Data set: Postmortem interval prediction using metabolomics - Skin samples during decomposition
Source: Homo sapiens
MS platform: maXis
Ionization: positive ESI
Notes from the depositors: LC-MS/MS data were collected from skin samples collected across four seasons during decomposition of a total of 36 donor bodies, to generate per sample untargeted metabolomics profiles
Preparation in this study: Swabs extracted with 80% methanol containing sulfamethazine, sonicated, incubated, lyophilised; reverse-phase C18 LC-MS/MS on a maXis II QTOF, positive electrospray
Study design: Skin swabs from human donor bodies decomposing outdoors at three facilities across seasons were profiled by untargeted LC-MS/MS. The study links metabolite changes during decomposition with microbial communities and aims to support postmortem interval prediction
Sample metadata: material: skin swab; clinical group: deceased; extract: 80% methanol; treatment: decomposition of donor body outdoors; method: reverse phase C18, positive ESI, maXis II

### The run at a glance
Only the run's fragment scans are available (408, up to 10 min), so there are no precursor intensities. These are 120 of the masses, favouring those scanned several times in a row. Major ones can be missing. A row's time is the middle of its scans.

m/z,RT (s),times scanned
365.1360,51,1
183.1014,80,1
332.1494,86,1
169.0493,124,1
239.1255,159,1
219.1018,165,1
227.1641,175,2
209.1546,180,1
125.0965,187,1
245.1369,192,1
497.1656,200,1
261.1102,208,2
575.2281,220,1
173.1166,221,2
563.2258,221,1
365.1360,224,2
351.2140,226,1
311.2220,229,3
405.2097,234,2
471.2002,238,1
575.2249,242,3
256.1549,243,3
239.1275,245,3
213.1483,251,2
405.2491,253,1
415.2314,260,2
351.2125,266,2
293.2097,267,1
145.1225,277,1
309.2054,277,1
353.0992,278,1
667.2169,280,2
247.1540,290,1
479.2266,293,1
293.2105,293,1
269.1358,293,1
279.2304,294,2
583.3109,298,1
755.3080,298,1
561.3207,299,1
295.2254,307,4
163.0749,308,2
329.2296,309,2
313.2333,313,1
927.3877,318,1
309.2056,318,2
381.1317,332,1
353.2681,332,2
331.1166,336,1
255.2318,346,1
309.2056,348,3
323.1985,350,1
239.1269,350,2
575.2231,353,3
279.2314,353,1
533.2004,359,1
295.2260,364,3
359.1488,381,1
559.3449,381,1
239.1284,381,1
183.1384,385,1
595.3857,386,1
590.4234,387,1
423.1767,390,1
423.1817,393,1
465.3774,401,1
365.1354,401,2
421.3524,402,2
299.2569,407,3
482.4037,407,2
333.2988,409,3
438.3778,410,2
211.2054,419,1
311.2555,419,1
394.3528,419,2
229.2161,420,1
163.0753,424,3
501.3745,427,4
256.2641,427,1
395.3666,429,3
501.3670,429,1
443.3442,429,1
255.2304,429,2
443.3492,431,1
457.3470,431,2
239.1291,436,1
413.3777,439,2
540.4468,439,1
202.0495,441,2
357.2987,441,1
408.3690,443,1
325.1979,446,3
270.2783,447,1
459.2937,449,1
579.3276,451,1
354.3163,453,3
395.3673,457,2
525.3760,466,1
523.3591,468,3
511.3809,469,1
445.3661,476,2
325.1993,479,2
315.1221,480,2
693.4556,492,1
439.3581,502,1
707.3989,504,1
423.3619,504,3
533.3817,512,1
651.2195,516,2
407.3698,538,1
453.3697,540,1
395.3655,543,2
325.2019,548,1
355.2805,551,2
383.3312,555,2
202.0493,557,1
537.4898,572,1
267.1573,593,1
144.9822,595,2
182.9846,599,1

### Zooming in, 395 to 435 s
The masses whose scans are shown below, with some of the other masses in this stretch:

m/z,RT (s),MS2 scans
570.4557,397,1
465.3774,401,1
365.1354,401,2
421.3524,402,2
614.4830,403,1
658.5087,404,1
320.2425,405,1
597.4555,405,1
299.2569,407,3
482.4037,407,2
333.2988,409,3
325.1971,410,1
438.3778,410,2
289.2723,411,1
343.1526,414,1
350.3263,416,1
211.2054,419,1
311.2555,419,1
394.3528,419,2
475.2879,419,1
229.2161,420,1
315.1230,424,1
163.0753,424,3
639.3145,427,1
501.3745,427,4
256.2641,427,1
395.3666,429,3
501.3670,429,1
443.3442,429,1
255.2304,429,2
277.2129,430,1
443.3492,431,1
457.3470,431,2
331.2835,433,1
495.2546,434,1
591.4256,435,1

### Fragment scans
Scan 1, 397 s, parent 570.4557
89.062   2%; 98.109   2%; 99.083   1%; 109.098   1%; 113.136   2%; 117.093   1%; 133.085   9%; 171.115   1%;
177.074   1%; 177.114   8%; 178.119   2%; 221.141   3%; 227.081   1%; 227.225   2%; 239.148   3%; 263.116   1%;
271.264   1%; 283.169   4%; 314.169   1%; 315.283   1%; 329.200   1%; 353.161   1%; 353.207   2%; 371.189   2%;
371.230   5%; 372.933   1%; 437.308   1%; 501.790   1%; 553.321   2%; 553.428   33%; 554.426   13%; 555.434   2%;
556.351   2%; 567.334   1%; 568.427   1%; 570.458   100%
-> Ion formula probably C29H64NO9+. This ion alone may not settle the call. Estimated probability 0.62.
Fragment ions:
133.085: C6H13O3+
239.148: C10H23O6+
371.230: C16H35O9+
553.428: C29H61O9+ (loss of NH3)
554.426: C28H60NO9+ (loss of CH4)
570.458: C29H64NO9+ (precursor)

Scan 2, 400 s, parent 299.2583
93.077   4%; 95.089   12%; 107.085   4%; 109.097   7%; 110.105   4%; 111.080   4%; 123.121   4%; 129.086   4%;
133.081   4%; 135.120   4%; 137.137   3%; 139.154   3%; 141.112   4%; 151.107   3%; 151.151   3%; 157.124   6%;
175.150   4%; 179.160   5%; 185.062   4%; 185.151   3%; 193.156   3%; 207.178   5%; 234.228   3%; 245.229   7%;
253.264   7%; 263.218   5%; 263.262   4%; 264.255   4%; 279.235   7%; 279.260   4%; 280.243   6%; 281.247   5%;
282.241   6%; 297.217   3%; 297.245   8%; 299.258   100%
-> Ion formula probably C18H35O3+.

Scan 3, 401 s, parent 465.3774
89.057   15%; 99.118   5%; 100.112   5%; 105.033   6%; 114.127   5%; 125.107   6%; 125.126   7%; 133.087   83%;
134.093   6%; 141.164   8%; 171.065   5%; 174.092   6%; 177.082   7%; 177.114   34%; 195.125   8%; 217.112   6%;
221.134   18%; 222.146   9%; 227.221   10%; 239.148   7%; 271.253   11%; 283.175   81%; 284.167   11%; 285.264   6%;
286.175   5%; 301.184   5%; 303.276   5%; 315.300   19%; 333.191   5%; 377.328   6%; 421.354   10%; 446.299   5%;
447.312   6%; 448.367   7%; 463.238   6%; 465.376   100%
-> Ion formula probably C25H53O7+. Estimated probability 0.63.
Fragment ions:
99.118: C7H15+
105.033: C7H5O+
141.164: C10H21+
171.065: C8H11O4+
195.125: C8H19O5+
239.148: C10H23O6+
283.175: C12H27O7+
377.328: C21H45O5+ (loss of C4H8O2)
421.354: C23H49O6+ (loss of C2H4O)
465.376: C25H53O7+ (precursor)
Chance of each structure for C25H52O7 [M+H]+:
CCCCCCCCCCCCCOCCOCCOCCOCCOCCOCCO, p=0.37
CCCCCCCC(CCCCC)OCCOCCOCCOCCOCCOCCO, p=0.04
CCCCCCCCC(CCCC)OCCOCCOCCOCCOCCOCCO, p=0.03
CC(C)CCCCCCCCCCOCCOCCOCCOCCOCCOCCO, p=0.03
other, p=0.53

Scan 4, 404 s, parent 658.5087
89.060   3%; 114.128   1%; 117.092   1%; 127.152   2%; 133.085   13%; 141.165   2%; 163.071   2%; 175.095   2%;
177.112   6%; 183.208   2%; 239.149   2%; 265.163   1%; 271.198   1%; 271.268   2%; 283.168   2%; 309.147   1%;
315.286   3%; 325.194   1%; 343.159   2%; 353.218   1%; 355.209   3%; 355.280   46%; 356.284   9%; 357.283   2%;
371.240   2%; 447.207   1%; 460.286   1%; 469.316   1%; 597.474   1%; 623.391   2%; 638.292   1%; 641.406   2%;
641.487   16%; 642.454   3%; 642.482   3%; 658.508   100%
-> Ion formula probably C33H72NO11+.

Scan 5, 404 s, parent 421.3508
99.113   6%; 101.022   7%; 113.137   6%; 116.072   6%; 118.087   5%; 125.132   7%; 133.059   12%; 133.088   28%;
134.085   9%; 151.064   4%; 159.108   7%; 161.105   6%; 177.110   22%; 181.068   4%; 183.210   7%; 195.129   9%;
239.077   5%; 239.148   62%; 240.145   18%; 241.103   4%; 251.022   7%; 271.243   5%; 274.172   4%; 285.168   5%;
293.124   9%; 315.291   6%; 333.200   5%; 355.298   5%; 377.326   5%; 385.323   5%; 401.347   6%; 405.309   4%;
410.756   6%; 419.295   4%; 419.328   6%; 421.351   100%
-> Composition C23H49O6+; not identified further. This scan alone may not settle the call.

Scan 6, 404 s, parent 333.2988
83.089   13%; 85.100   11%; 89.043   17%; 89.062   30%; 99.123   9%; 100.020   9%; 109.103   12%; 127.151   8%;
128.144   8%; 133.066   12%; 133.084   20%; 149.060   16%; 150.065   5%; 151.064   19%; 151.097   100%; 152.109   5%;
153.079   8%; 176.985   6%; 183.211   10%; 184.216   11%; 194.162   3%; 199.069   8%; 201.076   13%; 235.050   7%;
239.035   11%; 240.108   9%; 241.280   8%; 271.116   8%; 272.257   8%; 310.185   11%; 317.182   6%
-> Likely formula C19H40O4 ([M+H]+, ion C19H41O4+).

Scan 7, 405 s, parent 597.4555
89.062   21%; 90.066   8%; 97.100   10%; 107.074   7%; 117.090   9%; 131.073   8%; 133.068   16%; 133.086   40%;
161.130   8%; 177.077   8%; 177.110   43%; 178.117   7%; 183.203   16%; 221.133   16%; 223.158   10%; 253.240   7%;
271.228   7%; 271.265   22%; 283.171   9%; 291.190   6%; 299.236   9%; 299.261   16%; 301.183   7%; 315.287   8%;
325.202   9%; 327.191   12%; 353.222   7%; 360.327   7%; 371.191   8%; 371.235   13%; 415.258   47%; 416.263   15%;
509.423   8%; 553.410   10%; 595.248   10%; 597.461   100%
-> Ion formula probably C31H65O10+. Estimated probability 0.70. Class: Organooxygen compounds.
Fragment ions:
97.100: C7H13+
117.090: C6H13O2+
133.086: C6H13O3+
177.077: C7H13O5+
177.110: C8H17O4+
221.133: C17H17+
271.228: C16H31O3+
271.265: C17H35O2+
283.171: C19H23O2+
299.236: C21H31O+
299.261: C18H35O3+
301.183: C19H25O3+
315.287: C19H39O3+
325.202: C18H29O5+
371.191: C15H31O10+
415.258: C18H39O10+
597.461: C31H65O10+ (precursor)
Chance of each structure for C31H64O10 [M+H]+:
CCCCCCCCCCCCCOCCOCCOCCOCCOCCOCCOCCOCCOCCO, p=0.18
CCCCCCCC(CCCCC)OCCOCCOCCOCCOCCOCCOCCOCCOCCO, p=0.17
CCCCCCCCCCC(C)COCCOCCOCCOCCOCCOCCOCCOCCOCCO, p=0.05
CC(C)CCCCCCCCCCOCCOCCOCCOCCOCCOCCOCCOCCOCCO, p=0.05
other, p=0.55

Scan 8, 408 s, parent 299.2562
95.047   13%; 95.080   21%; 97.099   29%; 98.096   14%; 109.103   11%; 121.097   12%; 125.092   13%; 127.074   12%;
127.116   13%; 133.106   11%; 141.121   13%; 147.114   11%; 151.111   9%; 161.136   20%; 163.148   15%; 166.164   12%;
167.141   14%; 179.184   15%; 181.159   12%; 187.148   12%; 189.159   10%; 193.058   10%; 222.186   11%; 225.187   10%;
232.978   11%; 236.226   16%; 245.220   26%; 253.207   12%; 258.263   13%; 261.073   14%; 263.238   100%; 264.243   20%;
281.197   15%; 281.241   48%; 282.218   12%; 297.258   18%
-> Ion formula probably C18H35O3+. Some main peaks are unassigned, so the spectrum may be mixed.

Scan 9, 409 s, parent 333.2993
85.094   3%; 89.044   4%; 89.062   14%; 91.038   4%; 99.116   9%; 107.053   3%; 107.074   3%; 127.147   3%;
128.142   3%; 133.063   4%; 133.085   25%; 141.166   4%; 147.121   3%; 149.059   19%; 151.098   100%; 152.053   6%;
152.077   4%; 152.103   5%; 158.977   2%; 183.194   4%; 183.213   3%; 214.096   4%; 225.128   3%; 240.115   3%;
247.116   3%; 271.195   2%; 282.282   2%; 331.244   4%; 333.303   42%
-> Likely formula C19H40O4 ([M+H]+, ion C19H41O4+). This scan alone may not settle the call. Estimated probability 0.79.
Fragment ions:
99.116: C7H15+
151.098: C6H15O4+
333.303: C19H41O4+ (precursor)
Chance of each structure for C19H40O4 [M+H]+:
2-[2-(2-tridecoxyethoxy)ethoxy]ethanol, CCCCCCCCCCCCCOCCOCCOCCO, p=0.28
other, p=0.72

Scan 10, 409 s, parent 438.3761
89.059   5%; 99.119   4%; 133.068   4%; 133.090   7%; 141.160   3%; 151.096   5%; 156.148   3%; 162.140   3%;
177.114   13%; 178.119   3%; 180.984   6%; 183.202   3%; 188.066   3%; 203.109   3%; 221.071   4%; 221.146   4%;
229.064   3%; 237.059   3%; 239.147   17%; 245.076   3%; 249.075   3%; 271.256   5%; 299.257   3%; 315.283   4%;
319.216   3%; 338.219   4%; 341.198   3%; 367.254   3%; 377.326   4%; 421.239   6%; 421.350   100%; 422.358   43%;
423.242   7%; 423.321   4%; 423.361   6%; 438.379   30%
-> Likely formula C23H48O6 ([M+NH4]+, ion C23H52NO6+). This scan alone may not settle the call. Estimated probability 0.72.
Fragment ions:
151.096: C6H15O4+
239.147: C10H23O6+
377.326: C21H45O5+ (loss of C2H7NO)
421.350: C23H49O6+ (loss of NH3)
438.379: C23H52NO6+ (precursor)
Chance of each structure for C23H48O6 [M+NH4]+:
2-[2-[2-[2-(2-tridecoxyethoxy)ethoxy]ethoxy]ethoxy]ethanol, CCCCCCCCCCCCCOCCOCCOCCOCCOCCO, p=0.10
CC(C)CCCCCCCCCCOCCOCCOCCOCCOCCO, p=0.03
other, p=0.87

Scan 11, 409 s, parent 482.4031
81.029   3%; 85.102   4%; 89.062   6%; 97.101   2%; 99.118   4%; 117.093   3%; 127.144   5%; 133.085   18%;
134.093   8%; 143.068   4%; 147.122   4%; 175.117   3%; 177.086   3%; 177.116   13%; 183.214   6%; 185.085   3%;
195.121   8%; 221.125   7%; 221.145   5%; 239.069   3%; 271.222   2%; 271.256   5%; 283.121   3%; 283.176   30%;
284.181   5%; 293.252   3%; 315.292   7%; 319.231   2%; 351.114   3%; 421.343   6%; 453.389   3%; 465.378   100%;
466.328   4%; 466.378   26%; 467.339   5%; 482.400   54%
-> Likely formula C25H52O7 ([M+NH4]+, ion C25H56NO7+). Estimated probability 0.86.
Fragment ions:
195.121: C8H19O5+
283.176: C12H27O7+
465.378: C25H53O7+ (loss of NH3)
482.400: C25H56NO7+ (precursor)
Chance of each structure for C25H52O7 [M+NH4]+:
CCCCCCCCCCCCCOCCOCCOCCOCCOCCOCCO, p=0.33
CC(C)CCCCCCCCCCOCCOCCOCCOCCOCCOCCO, p=0.15
other, p=0.52

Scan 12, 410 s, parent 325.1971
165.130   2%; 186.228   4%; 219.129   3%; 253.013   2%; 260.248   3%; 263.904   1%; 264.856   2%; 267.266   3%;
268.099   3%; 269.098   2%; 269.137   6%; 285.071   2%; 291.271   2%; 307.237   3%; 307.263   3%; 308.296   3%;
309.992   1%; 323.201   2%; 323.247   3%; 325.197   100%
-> Composition C16H30NaO5+; not identified further. This ion alone may not settle the call.

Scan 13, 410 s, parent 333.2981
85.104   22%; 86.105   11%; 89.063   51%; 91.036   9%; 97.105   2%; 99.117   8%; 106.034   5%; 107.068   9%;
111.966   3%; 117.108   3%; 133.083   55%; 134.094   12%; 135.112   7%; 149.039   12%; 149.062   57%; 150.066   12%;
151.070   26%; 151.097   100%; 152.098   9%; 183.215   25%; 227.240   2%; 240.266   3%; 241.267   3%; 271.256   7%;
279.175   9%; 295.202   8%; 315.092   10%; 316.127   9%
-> By mass alone: 99.117 C7H15+.

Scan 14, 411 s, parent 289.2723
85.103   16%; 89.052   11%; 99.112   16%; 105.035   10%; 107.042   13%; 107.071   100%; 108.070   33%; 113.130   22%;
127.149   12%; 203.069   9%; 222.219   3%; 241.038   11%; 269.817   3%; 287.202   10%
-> Likely formula C17H36O3 ([M+H]+, ion C17H37O3+). This scan alone may not settle the call. Estimated probability 0.89.
Fragment ions:
85.103: C6H13+
107.071: C4H11O3+
127.149: C9H19+
Chance of each structure for C17H36O3 [M+H]+:
2-(2-tridecoxyethoxy)ethanol, CCCCCCCCCCCCCOCCOCCO, p=0.10
other, p=0.90

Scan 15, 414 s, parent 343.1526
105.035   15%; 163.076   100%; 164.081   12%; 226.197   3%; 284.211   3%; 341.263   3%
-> [M+H]+ of C20H22O5; best candidate, uncertain: Di(propylene glycol) dibenzoate, CC(COCC(C)OC(=O)c1ccccc1)OC(=O)c1ccccc1. This scan alone may not settle the call. Estimated probability 0.69.
Fragment ions:
105.035: C7H5O+
163.076: C10H11O2+
Chance of each structure for C20H22O5 [M+H]+:
Di(propylene glycol) dibenzoate, CC(COCC(C)OC(=O)c1ccccc1)OC(=O)c1ccccc1, p=0.69
3-(3-benzoyloxypropoxy)propyl benzoate, O=C(OCCCOCCCOC(=O)c1ccccc1)c1ccccc1, p=0.09
2-(2-benzoyloxypropoxy)propyl benzoate, CC(COC(=O)c1ccccc1)OCC(C)OC(=O)c1ccccc1, p=0.07
other, p=0.15

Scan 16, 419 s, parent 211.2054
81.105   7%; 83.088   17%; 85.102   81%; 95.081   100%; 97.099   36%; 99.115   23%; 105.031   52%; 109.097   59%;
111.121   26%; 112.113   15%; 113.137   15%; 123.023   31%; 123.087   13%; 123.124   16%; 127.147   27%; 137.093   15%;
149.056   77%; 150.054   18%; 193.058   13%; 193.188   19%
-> Composition C14H27O+; not identified further. This scan alone may not settle the call. Some main peaks are unassigned, so the spectrum may be mixed.

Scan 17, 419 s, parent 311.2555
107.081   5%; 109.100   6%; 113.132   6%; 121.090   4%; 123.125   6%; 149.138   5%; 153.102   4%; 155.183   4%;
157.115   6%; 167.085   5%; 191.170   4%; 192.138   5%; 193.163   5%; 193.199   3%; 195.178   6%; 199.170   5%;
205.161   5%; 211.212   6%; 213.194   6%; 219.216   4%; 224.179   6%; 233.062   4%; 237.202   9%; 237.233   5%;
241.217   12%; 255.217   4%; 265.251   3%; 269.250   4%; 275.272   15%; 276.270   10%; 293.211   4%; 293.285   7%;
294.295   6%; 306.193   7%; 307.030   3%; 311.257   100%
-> Ion formula probably C19H35O3+. This scan alone may not settle the call.

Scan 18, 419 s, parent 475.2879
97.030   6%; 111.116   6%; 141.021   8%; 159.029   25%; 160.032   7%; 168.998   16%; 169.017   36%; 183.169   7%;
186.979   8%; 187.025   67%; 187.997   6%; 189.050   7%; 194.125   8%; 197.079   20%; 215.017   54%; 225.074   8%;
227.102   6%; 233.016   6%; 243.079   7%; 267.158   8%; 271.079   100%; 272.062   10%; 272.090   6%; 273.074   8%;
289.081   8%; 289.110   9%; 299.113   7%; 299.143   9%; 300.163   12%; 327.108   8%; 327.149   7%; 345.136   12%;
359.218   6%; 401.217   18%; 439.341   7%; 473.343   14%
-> Likely formula C24H42O9 ([M+H]+, ion C24H43O9+). This scan alone may not settle the call. Estimated probability 0.90.
Fragment ions:
97.030: C5H5O2+
111.116: C8H15+
159.029: C6H7O5+
187.025: C7H7O6+
197.079: C10H13O4+
215.017: C8H7O7+
225.074: C11H13O5+
267.158: C15H23O4+
359.218: C22H31O4+
401.217: C20H33O8+ (loss of C4H10O)
Chance of each structure for C24H42O9 [M+H]+:
CCCCOC(=O)CC(C(=O)OCCCC)C(C(=O)OCCCC)C(O)C(=O)OCCCC (in silico), p=0.12
other, p=0.88

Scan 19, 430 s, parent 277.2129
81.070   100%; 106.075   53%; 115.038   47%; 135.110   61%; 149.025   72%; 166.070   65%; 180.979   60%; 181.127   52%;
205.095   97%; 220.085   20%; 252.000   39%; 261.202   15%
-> Ion formula probably C18H29O2+. This scan alone may not settle the call.

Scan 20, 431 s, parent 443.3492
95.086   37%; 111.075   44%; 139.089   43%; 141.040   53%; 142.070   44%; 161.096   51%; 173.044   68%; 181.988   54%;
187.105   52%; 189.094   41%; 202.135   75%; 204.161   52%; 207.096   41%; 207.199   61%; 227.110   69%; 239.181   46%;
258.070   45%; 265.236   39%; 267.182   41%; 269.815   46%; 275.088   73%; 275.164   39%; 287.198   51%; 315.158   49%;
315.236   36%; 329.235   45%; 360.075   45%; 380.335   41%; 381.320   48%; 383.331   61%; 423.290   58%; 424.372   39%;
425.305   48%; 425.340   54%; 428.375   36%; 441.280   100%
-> Ion formula probably C29H47O3+. This ion alone may not settle the call. Some main peaks are unassigned, so the spectrum may be mixed.

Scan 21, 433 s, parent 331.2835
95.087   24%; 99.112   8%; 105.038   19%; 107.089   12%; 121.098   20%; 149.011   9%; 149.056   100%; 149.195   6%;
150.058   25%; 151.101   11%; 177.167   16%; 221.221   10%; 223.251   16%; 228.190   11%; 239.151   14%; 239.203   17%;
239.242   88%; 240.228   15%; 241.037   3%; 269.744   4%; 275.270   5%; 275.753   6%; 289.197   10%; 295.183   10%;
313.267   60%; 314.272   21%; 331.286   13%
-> Ion formula probably C19H39O4+. Some main peaks are unassigned, so the spectrum may be mixed.

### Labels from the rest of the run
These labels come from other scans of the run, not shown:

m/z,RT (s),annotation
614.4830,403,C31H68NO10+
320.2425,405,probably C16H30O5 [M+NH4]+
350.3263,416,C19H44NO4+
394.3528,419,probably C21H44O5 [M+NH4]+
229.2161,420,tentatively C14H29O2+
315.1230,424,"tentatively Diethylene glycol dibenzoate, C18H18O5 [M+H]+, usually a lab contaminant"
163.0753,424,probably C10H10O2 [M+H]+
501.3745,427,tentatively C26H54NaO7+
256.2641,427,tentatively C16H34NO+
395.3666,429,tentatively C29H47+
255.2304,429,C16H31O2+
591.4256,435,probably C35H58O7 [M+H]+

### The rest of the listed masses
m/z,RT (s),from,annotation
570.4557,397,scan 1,tentatively C29H64NO9+
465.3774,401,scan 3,tentatively C25H53O7+
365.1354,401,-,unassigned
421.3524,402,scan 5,probably C23H49O6+
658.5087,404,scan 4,tentatively C33H72NO11+
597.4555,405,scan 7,tentatively C31H65O10+
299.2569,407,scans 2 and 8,tentatively C18H35O3+
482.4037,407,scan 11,probably C25H52O7 [M+NH4]+
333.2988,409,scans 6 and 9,probably C19H40O4 [M+H]+
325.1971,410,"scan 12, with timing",probably [M+Na]+ of the molecule that gives 320.2425 (C16H30O5)
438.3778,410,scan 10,probably C23H48O6 [M+NH4]+
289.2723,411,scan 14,probably C17H36O3 [M+H]+
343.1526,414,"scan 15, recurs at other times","tentatively Di(propylene glycol) dibenzoate, C20H22O5 [M+H]+, usually a lab contaminant (perhaps background, or a peak's tail)"
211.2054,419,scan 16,probably C14H27O+ (the spectrum may be mixed)
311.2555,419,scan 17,tentatively C19H35O3+
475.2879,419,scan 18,probably C24H42O9 [M+H]+
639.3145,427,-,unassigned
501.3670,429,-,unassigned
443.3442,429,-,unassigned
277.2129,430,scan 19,tentatively C18H29O2+
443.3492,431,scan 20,tentatively C29H47O3+ (the spectrum may be mixed)
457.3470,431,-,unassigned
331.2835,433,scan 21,tentatively C19H39O4+ (the spectrum may be mixed)
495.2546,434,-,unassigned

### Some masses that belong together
- At 405 s, 2 masses probably come from one molecule, C16H30O5: 320.2425 [M+NH4]+ and 325.1971 [M+Na]+.